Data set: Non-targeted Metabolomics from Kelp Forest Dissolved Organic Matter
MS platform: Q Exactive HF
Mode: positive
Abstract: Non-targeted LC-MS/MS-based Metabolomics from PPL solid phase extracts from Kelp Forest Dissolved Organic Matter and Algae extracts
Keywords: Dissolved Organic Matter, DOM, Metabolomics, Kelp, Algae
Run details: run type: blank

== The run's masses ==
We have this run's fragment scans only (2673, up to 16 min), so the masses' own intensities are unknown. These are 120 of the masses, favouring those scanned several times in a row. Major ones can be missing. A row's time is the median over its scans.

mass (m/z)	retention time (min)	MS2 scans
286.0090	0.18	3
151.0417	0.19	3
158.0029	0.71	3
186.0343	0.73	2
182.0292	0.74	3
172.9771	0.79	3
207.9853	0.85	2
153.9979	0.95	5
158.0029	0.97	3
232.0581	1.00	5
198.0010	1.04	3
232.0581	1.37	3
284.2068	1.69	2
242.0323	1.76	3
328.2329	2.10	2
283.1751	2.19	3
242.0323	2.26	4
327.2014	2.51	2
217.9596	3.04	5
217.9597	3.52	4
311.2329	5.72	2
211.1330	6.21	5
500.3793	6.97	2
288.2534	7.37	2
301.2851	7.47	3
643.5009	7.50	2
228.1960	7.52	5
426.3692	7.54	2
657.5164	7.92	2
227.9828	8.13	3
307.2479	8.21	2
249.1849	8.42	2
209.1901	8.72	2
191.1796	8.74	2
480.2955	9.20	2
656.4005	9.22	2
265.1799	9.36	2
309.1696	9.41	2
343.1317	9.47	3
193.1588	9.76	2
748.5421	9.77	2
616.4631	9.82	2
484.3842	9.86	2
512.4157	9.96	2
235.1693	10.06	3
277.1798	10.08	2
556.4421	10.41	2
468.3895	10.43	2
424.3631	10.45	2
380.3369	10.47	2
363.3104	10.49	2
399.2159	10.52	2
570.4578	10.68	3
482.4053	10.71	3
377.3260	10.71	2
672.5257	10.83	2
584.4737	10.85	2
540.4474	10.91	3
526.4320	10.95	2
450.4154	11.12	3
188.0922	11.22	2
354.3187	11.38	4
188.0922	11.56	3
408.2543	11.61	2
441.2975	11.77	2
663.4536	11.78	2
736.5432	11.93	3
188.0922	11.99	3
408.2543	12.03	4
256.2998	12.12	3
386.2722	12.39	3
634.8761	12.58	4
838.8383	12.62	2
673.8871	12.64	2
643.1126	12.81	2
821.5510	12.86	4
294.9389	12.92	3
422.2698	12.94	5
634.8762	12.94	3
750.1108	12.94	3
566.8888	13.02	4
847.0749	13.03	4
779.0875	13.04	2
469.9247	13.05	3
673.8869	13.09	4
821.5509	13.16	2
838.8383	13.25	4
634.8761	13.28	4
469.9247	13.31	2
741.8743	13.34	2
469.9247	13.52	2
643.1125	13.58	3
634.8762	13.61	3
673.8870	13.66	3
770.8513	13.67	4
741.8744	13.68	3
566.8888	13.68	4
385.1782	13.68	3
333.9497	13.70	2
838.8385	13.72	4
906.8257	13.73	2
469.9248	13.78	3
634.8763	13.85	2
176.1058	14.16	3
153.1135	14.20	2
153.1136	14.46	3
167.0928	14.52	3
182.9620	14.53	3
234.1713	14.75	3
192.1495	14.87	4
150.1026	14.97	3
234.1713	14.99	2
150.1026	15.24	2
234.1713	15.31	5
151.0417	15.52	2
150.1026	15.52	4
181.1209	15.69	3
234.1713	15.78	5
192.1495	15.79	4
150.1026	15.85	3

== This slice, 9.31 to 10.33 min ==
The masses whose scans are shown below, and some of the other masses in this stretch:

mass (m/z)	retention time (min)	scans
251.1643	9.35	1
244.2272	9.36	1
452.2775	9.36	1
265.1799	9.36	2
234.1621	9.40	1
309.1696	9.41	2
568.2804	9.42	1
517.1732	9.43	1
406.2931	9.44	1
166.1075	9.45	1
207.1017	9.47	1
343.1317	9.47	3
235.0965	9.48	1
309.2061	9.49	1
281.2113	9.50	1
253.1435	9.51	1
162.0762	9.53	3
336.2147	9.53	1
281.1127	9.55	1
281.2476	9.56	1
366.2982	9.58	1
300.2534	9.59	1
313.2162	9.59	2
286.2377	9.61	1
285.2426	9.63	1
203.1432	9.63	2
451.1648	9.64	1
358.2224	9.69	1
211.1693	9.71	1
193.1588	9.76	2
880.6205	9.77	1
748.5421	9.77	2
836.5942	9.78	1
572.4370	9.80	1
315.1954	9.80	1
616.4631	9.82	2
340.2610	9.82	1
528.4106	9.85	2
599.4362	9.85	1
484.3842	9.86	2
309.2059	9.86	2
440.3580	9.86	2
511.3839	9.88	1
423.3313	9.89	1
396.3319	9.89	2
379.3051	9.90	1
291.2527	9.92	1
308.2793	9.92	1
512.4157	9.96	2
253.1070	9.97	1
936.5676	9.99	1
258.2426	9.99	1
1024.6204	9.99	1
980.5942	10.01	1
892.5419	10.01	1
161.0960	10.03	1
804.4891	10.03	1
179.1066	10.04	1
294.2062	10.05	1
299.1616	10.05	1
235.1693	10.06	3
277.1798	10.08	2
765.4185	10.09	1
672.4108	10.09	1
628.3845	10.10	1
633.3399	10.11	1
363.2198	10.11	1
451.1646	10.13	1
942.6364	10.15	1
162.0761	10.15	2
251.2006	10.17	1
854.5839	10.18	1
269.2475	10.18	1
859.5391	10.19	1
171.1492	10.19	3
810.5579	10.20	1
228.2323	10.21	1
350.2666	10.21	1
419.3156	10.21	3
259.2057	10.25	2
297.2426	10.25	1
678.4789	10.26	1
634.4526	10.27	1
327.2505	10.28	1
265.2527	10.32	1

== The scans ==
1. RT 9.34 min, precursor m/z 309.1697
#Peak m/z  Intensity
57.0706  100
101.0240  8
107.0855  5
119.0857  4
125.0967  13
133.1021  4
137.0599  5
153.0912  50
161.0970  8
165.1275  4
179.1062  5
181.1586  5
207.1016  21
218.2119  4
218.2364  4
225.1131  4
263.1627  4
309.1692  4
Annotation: Peaks explained: 207.1016 C12H15O3+, 153.0912 C9H13O2+, 125.0967 C8H13O+, 57.0706 C4H9+. Ion formula C17H25O5+; adduct and structure open. Confidence 1.00.

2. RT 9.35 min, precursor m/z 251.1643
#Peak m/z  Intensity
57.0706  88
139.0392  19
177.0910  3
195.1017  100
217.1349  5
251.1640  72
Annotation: Fragments: 195.1017 C11H15O3+, 139.0392 C7H7O3+, 57.0706 C4H9+. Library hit: 3,5-Di-Tert-Butyl-4-Hydroxybenzoic Acid; C15H22O3; [M+H]+; CC(C)(C)c1cc(C(=O)O)cc(C(C)(C)C)c1O. Class: Benzenoids / Benzene and substituted derivatives.

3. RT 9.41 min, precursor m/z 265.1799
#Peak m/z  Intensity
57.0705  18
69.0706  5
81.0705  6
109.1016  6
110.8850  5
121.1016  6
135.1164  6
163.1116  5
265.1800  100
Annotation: Assigned ions: 135.1164 C10H15+, 109.1016 C8H13+, 81.0705 C6H9+, 57.0705 C4H9+. Ion formula C16H25O3+; adduct and structure open. Confidence 0.98.
Possible structures for C16H24O3 [M+H]+ (probability): 0.14 2-(3,5-ditert-butyl-4-hydroxyphenyl)acetic acid, CC(C)(C)c1cc(CC(=O)O)cc(C(C)(C)C)c1O | 0.86 not listed

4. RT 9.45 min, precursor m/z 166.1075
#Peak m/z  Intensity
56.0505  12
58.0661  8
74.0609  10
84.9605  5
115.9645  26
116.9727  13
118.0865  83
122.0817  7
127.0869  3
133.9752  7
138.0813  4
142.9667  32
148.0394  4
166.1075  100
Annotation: Ion formula C6H16NO4+; adduct and structure open. Confidence 0.93.
Possible structures for C6H15NO4 [M+H]+ (probability): 0.48 2-hydroxy-N,N-bis(2-hydroxyethyl)ethanamine oxide, [O-][N+](CCO)(CCO)CCO | 0.52 not listed

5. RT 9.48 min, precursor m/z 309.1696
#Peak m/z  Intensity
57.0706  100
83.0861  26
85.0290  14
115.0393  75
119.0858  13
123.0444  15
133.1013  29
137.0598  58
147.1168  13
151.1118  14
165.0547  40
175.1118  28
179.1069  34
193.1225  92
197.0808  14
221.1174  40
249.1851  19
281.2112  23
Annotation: Fragments: 193.1225 C12H17O2+, 57.0706 C4H9+. Ion formula C17H25O5+; adduct and structure open. Confidence 0.98.

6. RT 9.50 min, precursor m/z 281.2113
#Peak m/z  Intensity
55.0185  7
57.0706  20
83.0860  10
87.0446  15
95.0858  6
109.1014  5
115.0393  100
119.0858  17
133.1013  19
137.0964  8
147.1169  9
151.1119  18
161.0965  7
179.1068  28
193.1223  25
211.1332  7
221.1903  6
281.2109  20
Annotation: Fragment formulas: 193.1223 C12H17O2+, 179.1068 C11H15O2+, 115.0393 C5H7O3+, 57.0706 C4H9+. Ion formula C17H29O3+; adduct and structure open. Confidence 0.96.

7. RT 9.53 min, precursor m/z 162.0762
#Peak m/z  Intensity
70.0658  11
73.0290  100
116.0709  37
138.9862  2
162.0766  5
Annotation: Fragment formulas: 116.0709 C5H10NO2+, 73.0290 C3H5O2+. Ion formula C6H12NO4+; adduct and structure open. Confidence 0.99.

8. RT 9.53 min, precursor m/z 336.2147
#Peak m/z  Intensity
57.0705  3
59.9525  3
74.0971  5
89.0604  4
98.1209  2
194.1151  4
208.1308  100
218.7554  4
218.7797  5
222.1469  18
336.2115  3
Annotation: Small ions: 74.0971 C4H12N+. Candidate ion formulas, none certain: C17H31NNaO4+ 0.19. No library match.

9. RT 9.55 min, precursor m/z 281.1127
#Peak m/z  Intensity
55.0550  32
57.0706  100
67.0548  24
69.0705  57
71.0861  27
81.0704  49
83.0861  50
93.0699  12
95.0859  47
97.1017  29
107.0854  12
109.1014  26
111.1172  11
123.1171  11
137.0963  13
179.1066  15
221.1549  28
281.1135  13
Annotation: Small ions: 97.1017 C7H13+, 95.0859 C7H11+, 83.0861 C6H11+, 81.0704 C6H9+, 69.0705 C5H9+. No formula scored well. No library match.

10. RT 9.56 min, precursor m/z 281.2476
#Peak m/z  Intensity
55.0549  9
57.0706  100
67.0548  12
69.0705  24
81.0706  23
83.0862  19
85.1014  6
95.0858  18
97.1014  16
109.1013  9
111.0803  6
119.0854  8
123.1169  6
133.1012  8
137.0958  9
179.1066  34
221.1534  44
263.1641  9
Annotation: Assigned ions: 97.1014 C7H13+, 95.0858 C7H11+, 83.0862 C6H11+, 81.0706 C6H9+, 69.0705 C5H9+, 57.0706 C4H9+. Ion formula C18H33O2+; adduct and structure open. Confidence 1.00. Likely class: Fatty Acyls.

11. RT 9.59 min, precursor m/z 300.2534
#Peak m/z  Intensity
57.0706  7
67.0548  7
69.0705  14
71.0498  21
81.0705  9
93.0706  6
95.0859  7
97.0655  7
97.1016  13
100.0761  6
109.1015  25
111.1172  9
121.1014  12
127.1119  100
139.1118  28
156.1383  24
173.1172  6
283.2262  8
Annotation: Assigned product ions: 139.1118 C9H15O+, 127.1119 C8H15O+. Ion formula C17H34NO3+; adduct and structure open. Confidence 1.00.

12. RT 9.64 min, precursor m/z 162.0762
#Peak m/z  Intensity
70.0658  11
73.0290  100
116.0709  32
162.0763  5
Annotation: Assigned product ions: 116.0709 C5H10NO2+, 73.0290 C3H5O2+, 70.0658 C4H8N+. Ion formula C6H12NO4+; adduct and structure open. Confidence 0.99.

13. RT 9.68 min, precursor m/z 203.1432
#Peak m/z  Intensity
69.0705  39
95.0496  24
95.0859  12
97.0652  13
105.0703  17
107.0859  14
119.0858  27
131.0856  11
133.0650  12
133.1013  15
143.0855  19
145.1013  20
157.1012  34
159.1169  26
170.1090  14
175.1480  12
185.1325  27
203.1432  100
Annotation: Assigned ions: 157.1012 C12H13+, 69.0705 C5H9+. Ion formula C14H19O+; adduct and structure open. Confidence 1.00.

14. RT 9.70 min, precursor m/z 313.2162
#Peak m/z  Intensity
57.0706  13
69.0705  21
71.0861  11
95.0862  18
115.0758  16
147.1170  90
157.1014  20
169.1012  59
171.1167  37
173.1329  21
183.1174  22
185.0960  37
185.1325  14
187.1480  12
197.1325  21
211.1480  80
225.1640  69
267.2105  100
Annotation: Assigned ions: 267.2105 C20H27+, 211.1480 C16H19+, 147.1170 C11H15+. Ion formula C21H29O2+; adduct and structure open. Confidence 1.00.

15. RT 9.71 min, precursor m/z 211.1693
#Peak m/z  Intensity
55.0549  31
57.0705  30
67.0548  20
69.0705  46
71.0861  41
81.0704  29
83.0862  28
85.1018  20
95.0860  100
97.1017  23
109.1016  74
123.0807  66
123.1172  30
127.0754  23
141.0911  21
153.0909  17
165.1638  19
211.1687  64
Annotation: Assigned ions: 123.0807 C8H11O+, 109.1016 C8H13+, 95.0860 C7H11+. Likely formula C13H22O2 ([M+H]+, ion C13H23O2+). Confidence 0.85.

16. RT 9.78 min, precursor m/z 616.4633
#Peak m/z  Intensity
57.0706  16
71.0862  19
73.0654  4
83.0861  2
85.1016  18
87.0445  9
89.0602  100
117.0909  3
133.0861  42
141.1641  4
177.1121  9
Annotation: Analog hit: Polidocanol | CCCCCCCCCCCCOCCOCCOCCOCCOCCOCCOCCOCCOCCO | [M+NH4]+ | delta +15.9949 | +O. That gives C30H62O11 ([M+NH4]+). Most simply an extra oxygen (hydroxylated or oxidized form), position undetermined. Treat the relationship as a lead only.

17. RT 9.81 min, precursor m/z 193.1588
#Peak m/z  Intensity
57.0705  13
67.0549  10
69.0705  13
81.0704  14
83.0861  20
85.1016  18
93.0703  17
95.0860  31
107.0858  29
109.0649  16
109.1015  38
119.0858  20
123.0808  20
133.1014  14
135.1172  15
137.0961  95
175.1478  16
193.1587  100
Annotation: Elutes with scan 15, and together they fit one molecule, C13H22O2, as [M+H]+ there and [M+H-H2O]+ here. So this ion is probably C13H21O+.

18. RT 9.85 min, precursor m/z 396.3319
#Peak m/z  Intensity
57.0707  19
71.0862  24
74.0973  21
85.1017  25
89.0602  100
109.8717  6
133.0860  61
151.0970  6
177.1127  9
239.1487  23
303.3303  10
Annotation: Assigned product ions: 133.0860 C6H13O3+, 89.0602 C4H9O2+. Ion formula C20H46NO6+; adduct and structure open. Confidence 0.99. Likely class: Organooxygen compounds.

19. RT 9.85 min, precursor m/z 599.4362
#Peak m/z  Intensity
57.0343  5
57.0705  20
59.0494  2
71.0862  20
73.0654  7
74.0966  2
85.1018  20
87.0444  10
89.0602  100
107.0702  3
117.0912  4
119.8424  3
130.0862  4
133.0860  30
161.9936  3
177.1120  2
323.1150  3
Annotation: Appears at about the same time as scan 16, and the two masses fit one molecule, C30H62O11, as [M+NH4]+ there and [M+H]+ here. Fragment formulas: 133.0860 C6H13O3+, 89.0602 C4H9O2+, 87.0444 C4H7O2+, 85.1018 C6H13+, 71.0862 C5H11+, 57.0705 C4H9+. [M+H]+ of C30H62O11; a weak lead is CCCCCCCCCCOCCOCCOCCOCCOCCOCCOCCOCCOCCOCCO or something close to it. Confidence 0.60. Likely class: Organooxygen compounds.

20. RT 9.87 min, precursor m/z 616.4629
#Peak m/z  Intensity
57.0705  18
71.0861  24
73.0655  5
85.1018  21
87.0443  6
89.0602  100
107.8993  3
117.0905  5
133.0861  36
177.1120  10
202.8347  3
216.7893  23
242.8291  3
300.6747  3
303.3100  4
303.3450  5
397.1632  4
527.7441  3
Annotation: Comes out with scan 19, and together they fit one molecule, C30H62O11, as [M+H]+ there and [M+NH4]+ here. So this ion is probably C30H66NO11+.
Possible structures for C30H62O11 [M+NH4]+ (probability): 0.46 CCCCCCCCCCOCCOCCOCCOCCOCCOCCOCCOCCOCCOCCO | 0.54 not listed

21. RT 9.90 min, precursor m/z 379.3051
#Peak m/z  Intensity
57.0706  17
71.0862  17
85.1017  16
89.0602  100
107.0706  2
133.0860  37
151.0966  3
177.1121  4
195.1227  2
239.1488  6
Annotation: Assigned product ions: 133.0860 C6H13O3+, 89.0602 C4H9O2+. [M+H]+ of C20H42O6; a weak lead is 2-[2-[2-[2-(2-decoxyethoxy)ethoxy]ethoxy]ethoxy]ethanol, CCCCCCCCCCOCCOCCOCCOCCOCCO or something close to it. Confidence 0.63. Likely class: Organooxygen compounds.

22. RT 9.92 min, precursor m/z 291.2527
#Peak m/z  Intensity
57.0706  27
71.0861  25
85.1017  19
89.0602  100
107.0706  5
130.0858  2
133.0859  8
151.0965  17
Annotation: Fragments: 151.0965 C6H15O4+, 107.0706 C4H11O3+, 85.1017 C6H13+, 71.0861 C5H11+, 57.0706 C4H9+. [M+H]+ of C16H34O4; a weak lead is 2-[2-(2-decoxyethoxy)ethoxy]ethanol, CCCCCCCCCCOCCOCCOCCO or something close to it. Confidence 0.54. Likely class: Organooxygen compounds.

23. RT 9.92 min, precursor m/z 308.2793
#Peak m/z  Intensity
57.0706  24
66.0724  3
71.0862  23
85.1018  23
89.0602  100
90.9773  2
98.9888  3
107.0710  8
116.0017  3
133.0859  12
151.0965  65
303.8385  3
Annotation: Elutes with scan 22, and the two masses fit one molecule, C16H34O4, as [M+H]+ there and [M+NH4]+ here. That would make the ion C16H38NO4+.
Possible structures for C16H34O4 [M+NH4]+ (probability): 0.49 2-[2-(2-decoxyethoxy)ethoxy]ethanol, CCCCCCCCCCOCCOCCOCCO | 0.14 2-[2-[2-(8-methylnonoxy)ethoxy]ethoxy]ethanol, CC(C)CCCCCCCOCCOCCOCCO | 0.06 2-[2-[2-(3-methylnonoxy)ethoxy]ethoxy]ethanol, CCCCCCC(C)CCOCCOCCOCCO | 0.04 2-[2-[2-(7-methylnonoxy)ethoxy]ethoxy]ethanol, CCC(C)CCCCCCOCCOCCOCCO | 0.27 not listed

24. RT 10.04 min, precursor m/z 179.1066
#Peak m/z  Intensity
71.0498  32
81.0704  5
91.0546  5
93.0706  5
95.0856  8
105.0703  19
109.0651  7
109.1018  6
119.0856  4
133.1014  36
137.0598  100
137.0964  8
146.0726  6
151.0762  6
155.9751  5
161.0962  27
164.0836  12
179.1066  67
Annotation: Fragments: 161.0962 C11H13O+, 137.0598 C8H9O2+, 133.1014 C10H13+, 71.0498 C4H7O+. Ion formula C11H15O2+; adduct and structure open. Confidence 1.00.

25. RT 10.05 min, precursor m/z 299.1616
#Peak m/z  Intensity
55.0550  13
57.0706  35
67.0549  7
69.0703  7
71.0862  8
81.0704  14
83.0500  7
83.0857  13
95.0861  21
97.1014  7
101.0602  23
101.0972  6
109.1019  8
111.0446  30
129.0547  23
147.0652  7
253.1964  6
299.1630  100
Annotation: Best ion formula, uncertain: C12H28O6P+. May be an in-source fragment. Confidence 0.79.

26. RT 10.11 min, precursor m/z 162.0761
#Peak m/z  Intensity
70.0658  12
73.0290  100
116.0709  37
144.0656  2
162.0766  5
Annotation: Assigned product ions: 116.0709 C5H10NO2+, 73.0290 C3H5O2+, 70.0658 C4H8N+. Ion formula C6H12NO4+; adduct and structure open. Confidence 0.99.

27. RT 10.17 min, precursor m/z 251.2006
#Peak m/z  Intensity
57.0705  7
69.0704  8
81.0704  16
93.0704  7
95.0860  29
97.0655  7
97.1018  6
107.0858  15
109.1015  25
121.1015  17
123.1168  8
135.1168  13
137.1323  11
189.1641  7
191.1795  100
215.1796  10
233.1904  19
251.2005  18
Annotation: Assigned ions: 191.1795 C14H23+, 109.1015 C8H13+, 95.0860 C7H11+. Likely formula C16H26O2 ([M+H]+, ion C16H27O2+). Confidence 0.98.
Possible structures for C16H26O2 [M+H]+ (probability): 0.23 Sclareolide, CC1(C)CCCC2(C)C1CCC1(C)OC(=O)CC12 | 0.77 not listed

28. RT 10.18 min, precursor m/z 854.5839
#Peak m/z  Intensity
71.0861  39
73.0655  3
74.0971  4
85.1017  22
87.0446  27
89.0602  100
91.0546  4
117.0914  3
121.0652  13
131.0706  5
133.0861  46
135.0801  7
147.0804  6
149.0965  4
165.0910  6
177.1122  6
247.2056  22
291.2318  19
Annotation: Peaks explained: 133.0861 C6H13O3+, 89.0602 C4H9O2+. [M+NH4]+ of C43H80O15; a weak lead is CCCCCCCCCc1ccc(OCCOCCOCCOCCOCCOCCOCCOCCOCCOCCOCCOCCOCCOCCO)cc1 or something close to it. Confidence 0.52.
Possible structures for C43H80O15 [M+NH4]+ (probability): 0.33 CCCCCCCCCc1ccc(OCCOCCOCCOCCOCCOCCOCCOCCOCCOCCOCCOCCOCCOCCO)cc1 | 0.06 CCC(C)CCC(CC)c1ccc(OCCOCCOCCOCCOCCOCCOCCOCCOCCOCCOCCOCCOCCOCCO)cc1 | 0.04 CCCCCCC(C)(C)c1ccc(OCCOCCOCCOCCOCCOCCOCCOCCOCCOCCOCCOCCOCCOCCO)cc1 | 0.57 not listed

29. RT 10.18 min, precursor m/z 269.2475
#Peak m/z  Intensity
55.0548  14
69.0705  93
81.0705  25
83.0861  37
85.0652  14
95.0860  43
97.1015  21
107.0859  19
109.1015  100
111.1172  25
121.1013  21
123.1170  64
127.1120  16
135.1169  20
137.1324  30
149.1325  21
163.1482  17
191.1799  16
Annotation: Assigned product ions: 109.1015 C8H13+, 69.0705 C5H9+. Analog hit: FA 16:1 | [M+H]+ | delta +14.0157 | +CH2. Likely C17H32O2, observed as [M+H]+. Suggests one more CH2 (methylated form or homolog). The formula is firmer than the structure.

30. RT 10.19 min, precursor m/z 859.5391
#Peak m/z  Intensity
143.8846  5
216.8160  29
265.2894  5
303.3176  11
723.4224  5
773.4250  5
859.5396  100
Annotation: Comes out with scan 28, and the two masses fit one molecule, C43H80O15, as [M+NH4]+ there and [M+Na]+ here. The ion is then C43H80NaO15+.

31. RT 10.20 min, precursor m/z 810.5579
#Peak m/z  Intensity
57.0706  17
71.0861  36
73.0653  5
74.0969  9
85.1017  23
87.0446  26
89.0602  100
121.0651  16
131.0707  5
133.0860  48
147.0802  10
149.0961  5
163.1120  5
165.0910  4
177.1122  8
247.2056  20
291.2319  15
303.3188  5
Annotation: Fragments: 247.2056 C17H27O+, 133.0860 C6H13O3+, 89.0602 C4H9O2+, 87.0446 C4H7O2+, 85.1017 C6H13+, 71.0861 C5H11+. Likely formula C41H76O14 ([M+NH4]+, ion C41H80NO14+). Confidence 0.93.
Possible structures for C41H76O14 [M+NH4]+ (probability): 0.46 CCCCCCCCCc1ccc(OCCOCCOCCOCCOCCOCCOCCOCCOCCOCCOCCOCCOCCO)cc1 | 0.07 CCCCCCC(C)(C)c1ccc(OCCOCCOCCOCCOCCOCCOCCOCCOCCOCCOCCOCCOCCO)cc1 | 0.05 CCC(C)CCC(CC)c1ccc(OCCOCCOCCOCCOCCOCCOCCOCCOCCOCCOCCOCCOCCO)cc1 | 0.04 CCCCCC(C)(CC)c1ccc(OCCOCCOCCOCCOCCOCCOCCOCCOCCOCCOCCOCCOCCO)cc1 | 0.38 not listed

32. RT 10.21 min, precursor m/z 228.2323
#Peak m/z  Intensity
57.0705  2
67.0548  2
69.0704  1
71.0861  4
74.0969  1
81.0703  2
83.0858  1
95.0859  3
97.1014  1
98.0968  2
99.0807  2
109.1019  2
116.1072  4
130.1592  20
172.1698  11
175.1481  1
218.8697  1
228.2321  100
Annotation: Assigned product ions: 172.1698 C10H22NO+, 130.1592 C8H20N+, 116.1072 C6H14NO+, 109.1019 C8H13+, 95.0859 C7H11+, 71.0861 C5H11+. Likely formula C14H29NO ([M+H]+, ion C14H30NO+). Confidence 0.96.

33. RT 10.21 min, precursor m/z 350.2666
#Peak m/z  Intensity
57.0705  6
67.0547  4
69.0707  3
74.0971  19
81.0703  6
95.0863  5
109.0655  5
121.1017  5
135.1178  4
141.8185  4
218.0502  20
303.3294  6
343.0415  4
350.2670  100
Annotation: Small ions: 121.1017 C9H13+, 109.0655 C7H9O+, 81.0703 C6H9+, 74.0971 C4H12N+, 57.0705 C4H9+. No formula scored well. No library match.

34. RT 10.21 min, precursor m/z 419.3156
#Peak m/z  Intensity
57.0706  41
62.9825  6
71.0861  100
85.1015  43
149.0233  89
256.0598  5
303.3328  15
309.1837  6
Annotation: Peaks explained: 149.0233 C8H5O3+, 85.1015 C6H13+, 71.0861 C5H11+, 57.0706 C4H9+. Likely formula C26H42O4 ([M+H]+, ion C26H43O4+). Confidence 0.97.

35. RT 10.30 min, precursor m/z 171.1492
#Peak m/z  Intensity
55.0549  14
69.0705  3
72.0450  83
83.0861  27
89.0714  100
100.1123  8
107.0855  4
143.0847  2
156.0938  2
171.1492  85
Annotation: Fragment formulas: 89.0714 C3H9N2O+, 83.0861 C6H11+, 72.0450 C3H6NO+, 55.0549 C4H7+. Likely formula C9H18N2O ([M+H]+, ion C9H19N2O+). Confidence 0.90.
Possible structures for C9H18N2O [M+H]+ (probability): 0.14 3-Cyclohexyl-1,1-dimethylurea, CN(C)C(=O)NC1CCCCC1 | 0.86 not listed

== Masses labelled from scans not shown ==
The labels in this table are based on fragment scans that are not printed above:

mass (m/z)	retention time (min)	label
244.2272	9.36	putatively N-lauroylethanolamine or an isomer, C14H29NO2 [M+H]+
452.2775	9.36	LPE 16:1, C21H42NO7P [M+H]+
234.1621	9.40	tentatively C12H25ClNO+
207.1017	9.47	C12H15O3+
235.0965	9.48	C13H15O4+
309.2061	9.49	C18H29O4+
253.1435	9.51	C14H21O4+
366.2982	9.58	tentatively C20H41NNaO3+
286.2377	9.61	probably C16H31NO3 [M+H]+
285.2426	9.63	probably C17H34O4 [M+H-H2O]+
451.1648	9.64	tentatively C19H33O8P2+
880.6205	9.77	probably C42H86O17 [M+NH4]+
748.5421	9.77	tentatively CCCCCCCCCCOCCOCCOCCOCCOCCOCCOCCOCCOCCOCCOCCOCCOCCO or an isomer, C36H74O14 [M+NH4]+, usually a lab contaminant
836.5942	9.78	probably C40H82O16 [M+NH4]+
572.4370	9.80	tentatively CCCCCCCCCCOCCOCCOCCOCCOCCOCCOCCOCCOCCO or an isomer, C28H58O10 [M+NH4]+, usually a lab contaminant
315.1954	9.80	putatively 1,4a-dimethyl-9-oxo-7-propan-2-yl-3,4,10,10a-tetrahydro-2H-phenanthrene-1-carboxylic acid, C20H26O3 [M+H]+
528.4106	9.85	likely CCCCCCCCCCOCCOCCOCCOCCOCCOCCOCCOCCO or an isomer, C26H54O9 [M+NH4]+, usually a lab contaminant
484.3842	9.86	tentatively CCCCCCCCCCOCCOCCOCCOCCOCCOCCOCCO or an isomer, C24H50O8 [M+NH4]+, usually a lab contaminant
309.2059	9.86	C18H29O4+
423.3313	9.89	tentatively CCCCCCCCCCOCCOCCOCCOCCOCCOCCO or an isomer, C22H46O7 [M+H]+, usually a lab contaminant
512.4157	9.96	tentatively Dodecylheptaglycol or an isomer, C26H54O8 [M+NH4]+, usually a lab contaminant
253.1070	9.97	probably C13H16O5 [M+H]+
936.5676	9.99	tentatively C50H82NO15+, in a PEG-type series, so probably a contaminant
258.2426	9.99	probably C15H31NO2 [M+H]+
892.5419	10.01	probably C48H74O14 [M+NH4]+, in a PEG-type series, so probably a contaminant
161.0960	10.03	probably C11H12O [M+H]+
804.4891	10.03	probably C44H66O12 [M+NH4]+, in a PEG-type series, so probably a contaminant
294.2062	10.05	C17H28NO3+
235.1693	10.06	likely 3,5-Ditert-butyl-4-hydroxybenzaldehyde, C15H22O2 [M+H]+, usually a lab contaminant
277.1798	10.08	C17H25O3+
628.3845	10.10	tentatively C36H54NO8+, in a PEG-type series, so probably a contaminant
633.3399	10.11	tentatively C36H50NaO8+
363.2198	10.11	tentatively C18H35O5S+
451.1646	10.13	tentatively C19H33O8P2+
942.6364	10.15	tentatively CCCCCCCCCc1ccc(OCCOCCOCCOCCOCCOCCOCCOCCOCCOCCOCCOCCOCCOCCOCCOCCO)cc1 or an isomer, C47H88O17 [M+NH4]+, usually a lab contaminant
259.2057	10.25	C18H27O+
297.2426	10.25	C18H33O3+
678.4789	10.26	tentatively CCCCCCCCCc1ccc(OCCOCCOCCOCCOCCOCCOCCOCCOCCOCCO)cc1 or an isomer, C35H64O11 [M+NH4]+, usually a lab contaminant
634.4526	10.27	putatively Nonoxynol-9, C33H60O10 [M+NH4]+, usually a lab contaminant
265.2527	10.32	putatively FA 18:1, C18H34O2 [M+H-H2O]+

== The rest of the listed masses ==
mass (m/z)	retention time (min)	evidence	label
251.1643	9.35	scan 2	putatively 3,5-Di-Tert-Butyl-4-Hydroxybenzoic Acid, C15H22O3 [M+H]+, usually a lab contaminant
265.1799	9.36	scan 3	C16H25O3+
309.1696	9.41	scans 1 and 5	C17H25O5+
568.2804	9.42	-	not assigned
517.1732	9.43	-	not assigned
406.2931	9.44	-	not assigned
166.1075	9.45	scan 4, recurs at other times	C6H16NO4+ (perhaps background, or a peak's tail)
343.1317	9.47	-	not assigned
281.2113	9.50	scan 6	C17H29O3+
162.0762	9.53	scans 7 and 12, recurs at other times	C6H12NO4+ (perhaps background, or a peak's tail)
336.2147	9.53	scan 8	not assigned
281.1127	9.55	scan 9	not assigned
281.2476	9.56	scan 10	C18H33O2+
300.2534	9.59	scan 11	C17H34NO3+
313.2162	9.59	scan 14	C21H29O2+
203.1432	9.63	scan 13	C14H19O+
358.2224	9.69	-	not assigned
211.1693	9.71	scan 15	probably C13H22O2 [M+H]+
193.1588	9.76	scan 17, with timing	probably [M+H-H2O]+ of the molecule that gives 211.1693 (C13H22O2)
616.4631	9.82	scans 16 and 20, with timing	probably [M+NH4]+ of the molecule that gives 599.4362 (tentatively CCCCCCCCCCOCCOCCOCCOCCOCCOCCOCCOCCOCCOCCO or an isomer), usually a lab contaminant
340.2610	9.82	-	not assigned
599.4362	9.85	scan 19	tentatively CCCCCCCCCCOCCOCCOCCOCCOCCOCCOCCOCCOCCOCCO or an isomer, C30H62O11 [M+H]+, usually a lab contaminant
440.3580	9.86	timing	probably [M+NH4]+ of the molecule that gives 423.3313 (tentatively CCCCCCCCCCOCCOCCOCCOCCOCCOCCO or an isomer), usually a lab contaminant
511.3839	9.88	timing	probably [M+H]+ of the molecule that gives 528.4106 (likely CCCCCCCCCCOCCOCCOCCOCCOCCOCCOCCOCCO or an isomer), usually a lab contaminant
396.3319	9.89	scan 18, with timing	probably [M+NH4]+ of the molecule that gives 379.3051 (C20H42O6), usually a lab contaminant
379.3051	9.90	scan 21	tentatively 2-[2-[2-[2-(2-decoxyethoxy)ethoxy]ethoxy]ethoxy]ethanol or an isomer, C20H42O6 [M+H]+, usually a lab contaminant
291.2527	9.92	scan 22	tentatively 2-[2-(2-decoxyethoxy)ethoxy]ethanol or an isomer, C16H34O4 [M+H]+, usually a lab contaminant
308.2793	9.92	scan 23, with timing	probably [M+NH4]+ of the molecule that gives 291.2527 (tentatively 2-[2-(2-decoxyethoxy)ethoxy]ethanol or an isomer), usually a lab contaminant
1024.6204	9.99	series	probably an ethoxylated polymer, in a series 44.026 Da apart in neutral mass
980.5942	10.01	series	probably an ethoxylated polymer, in a series 44.026 Da apart in neutral mass
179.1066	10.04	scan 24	C11H15O2+
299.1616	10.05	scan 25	tentatively C12H28O6P+
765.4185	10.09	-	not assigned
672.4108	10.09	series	probably an ethoxylated polymer, in a series 44.026 Da apart in neutral mass
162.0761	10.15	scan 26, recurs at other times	C6H12NO4+ (perhaps background, or a peak's tail)
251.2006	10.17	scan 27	probably C16H26O2 [M+H]+
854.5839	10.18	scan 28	tentatively CCCCCCCCCc1ccc(OCCOCCOCCOCCOCCOCCOCCOCCOCCOCCOCCOCCOCCOCCO)cc1 or an isomer, C43H80O15 [M+NH4]+, usually a lab contaminant
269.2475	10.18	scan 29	probably C17H32O2 [M+H]+
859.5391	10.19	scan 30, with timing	probably [M+Na]+ of the molecule that gives 854.5839 (C43H80O15), usually a lab contaminant
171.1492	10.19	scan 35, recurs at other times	probably C9H18N2O [M+H]+ (perhaps background, or a peak's tail)
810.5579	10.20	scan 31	probably C41H76O14 [M+NH4]+, in a PEG-type series, so probably a contaminant
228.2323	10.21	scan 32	probably C14H29NO [M+H]+
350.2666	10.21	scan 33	not assigned
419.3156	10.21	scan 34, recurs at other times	probably C26H42O4 [M+H]+ (perhaps background, or a peak's tail)
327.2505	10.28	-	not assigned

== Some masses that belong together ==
- At 9.71 min, 2 masses probably come from one molecule, C13H22O2: 211.1693 [M+H]+ and 193.1588 [M+H-H2O]+.
- At 9.85 min, 2 masses probably come from one molecule, likely CCCCCCCCCCOCCOCCOCCOCCOCCOCCOCCOCCO or an isomer (C26H54O9), usually a lab contaminant: 528.4106 [M+NH4]+ and 511.3839 [M+H]+.
- At 9.85 min, 2 masses probably come from one molecule, tentatively CCCCCCCCCCOCCOCCOCCOCCOCCOCCOCCOCCOCCOCCO or an isomer (C30H62O11), usually a lab contaminant: 599.4362 [M+H]+ and 616.4631 [M+NH4]+.
- At 9.89 min, 2 masses probably come from one molecule, tentatively CCCCCCCCCCOCCOCCOCCOCCOCCOCCO or an isomer (C22H46O7), usually a lab contaminant: 423.3313 [M+H]+ and 440.3580 [M+NH4]+.
- At 9.90 min, 2 masses probably come from one molecule, tentatively 2-[2-[2-[2-(2-decoxyethoxy)ethoxy]ethoxy]ethoxy]ethanol or an isomer (C20H42O6), usually a lab contaminant: 379.3051 [M+H]+ and 396.3319 [M+NH4]+.
- At 9.92 min, 2 masses probably come from one molecule, tentatively 2-[2-(2-decoxyethoxy)ethoxy]ethanol or an isomer (C16H34O4), usually a lab contaminant: 291.2527 [M+H]+ and 308.2793 [M+NH4]+.
- At 10.18 min, 2 masses probably come from one molecule, tentatively CCCCCCCCCc1ccc(OCCOCCOCCOCCOCCOCCOCCOCCOCCOCCOCCOCCOCCOCCO)cc1 or an isomer (C43H80O15), usually a lab contaminant: 854.5839 [M+NH4]+ and 859.5391 [M+Na]+.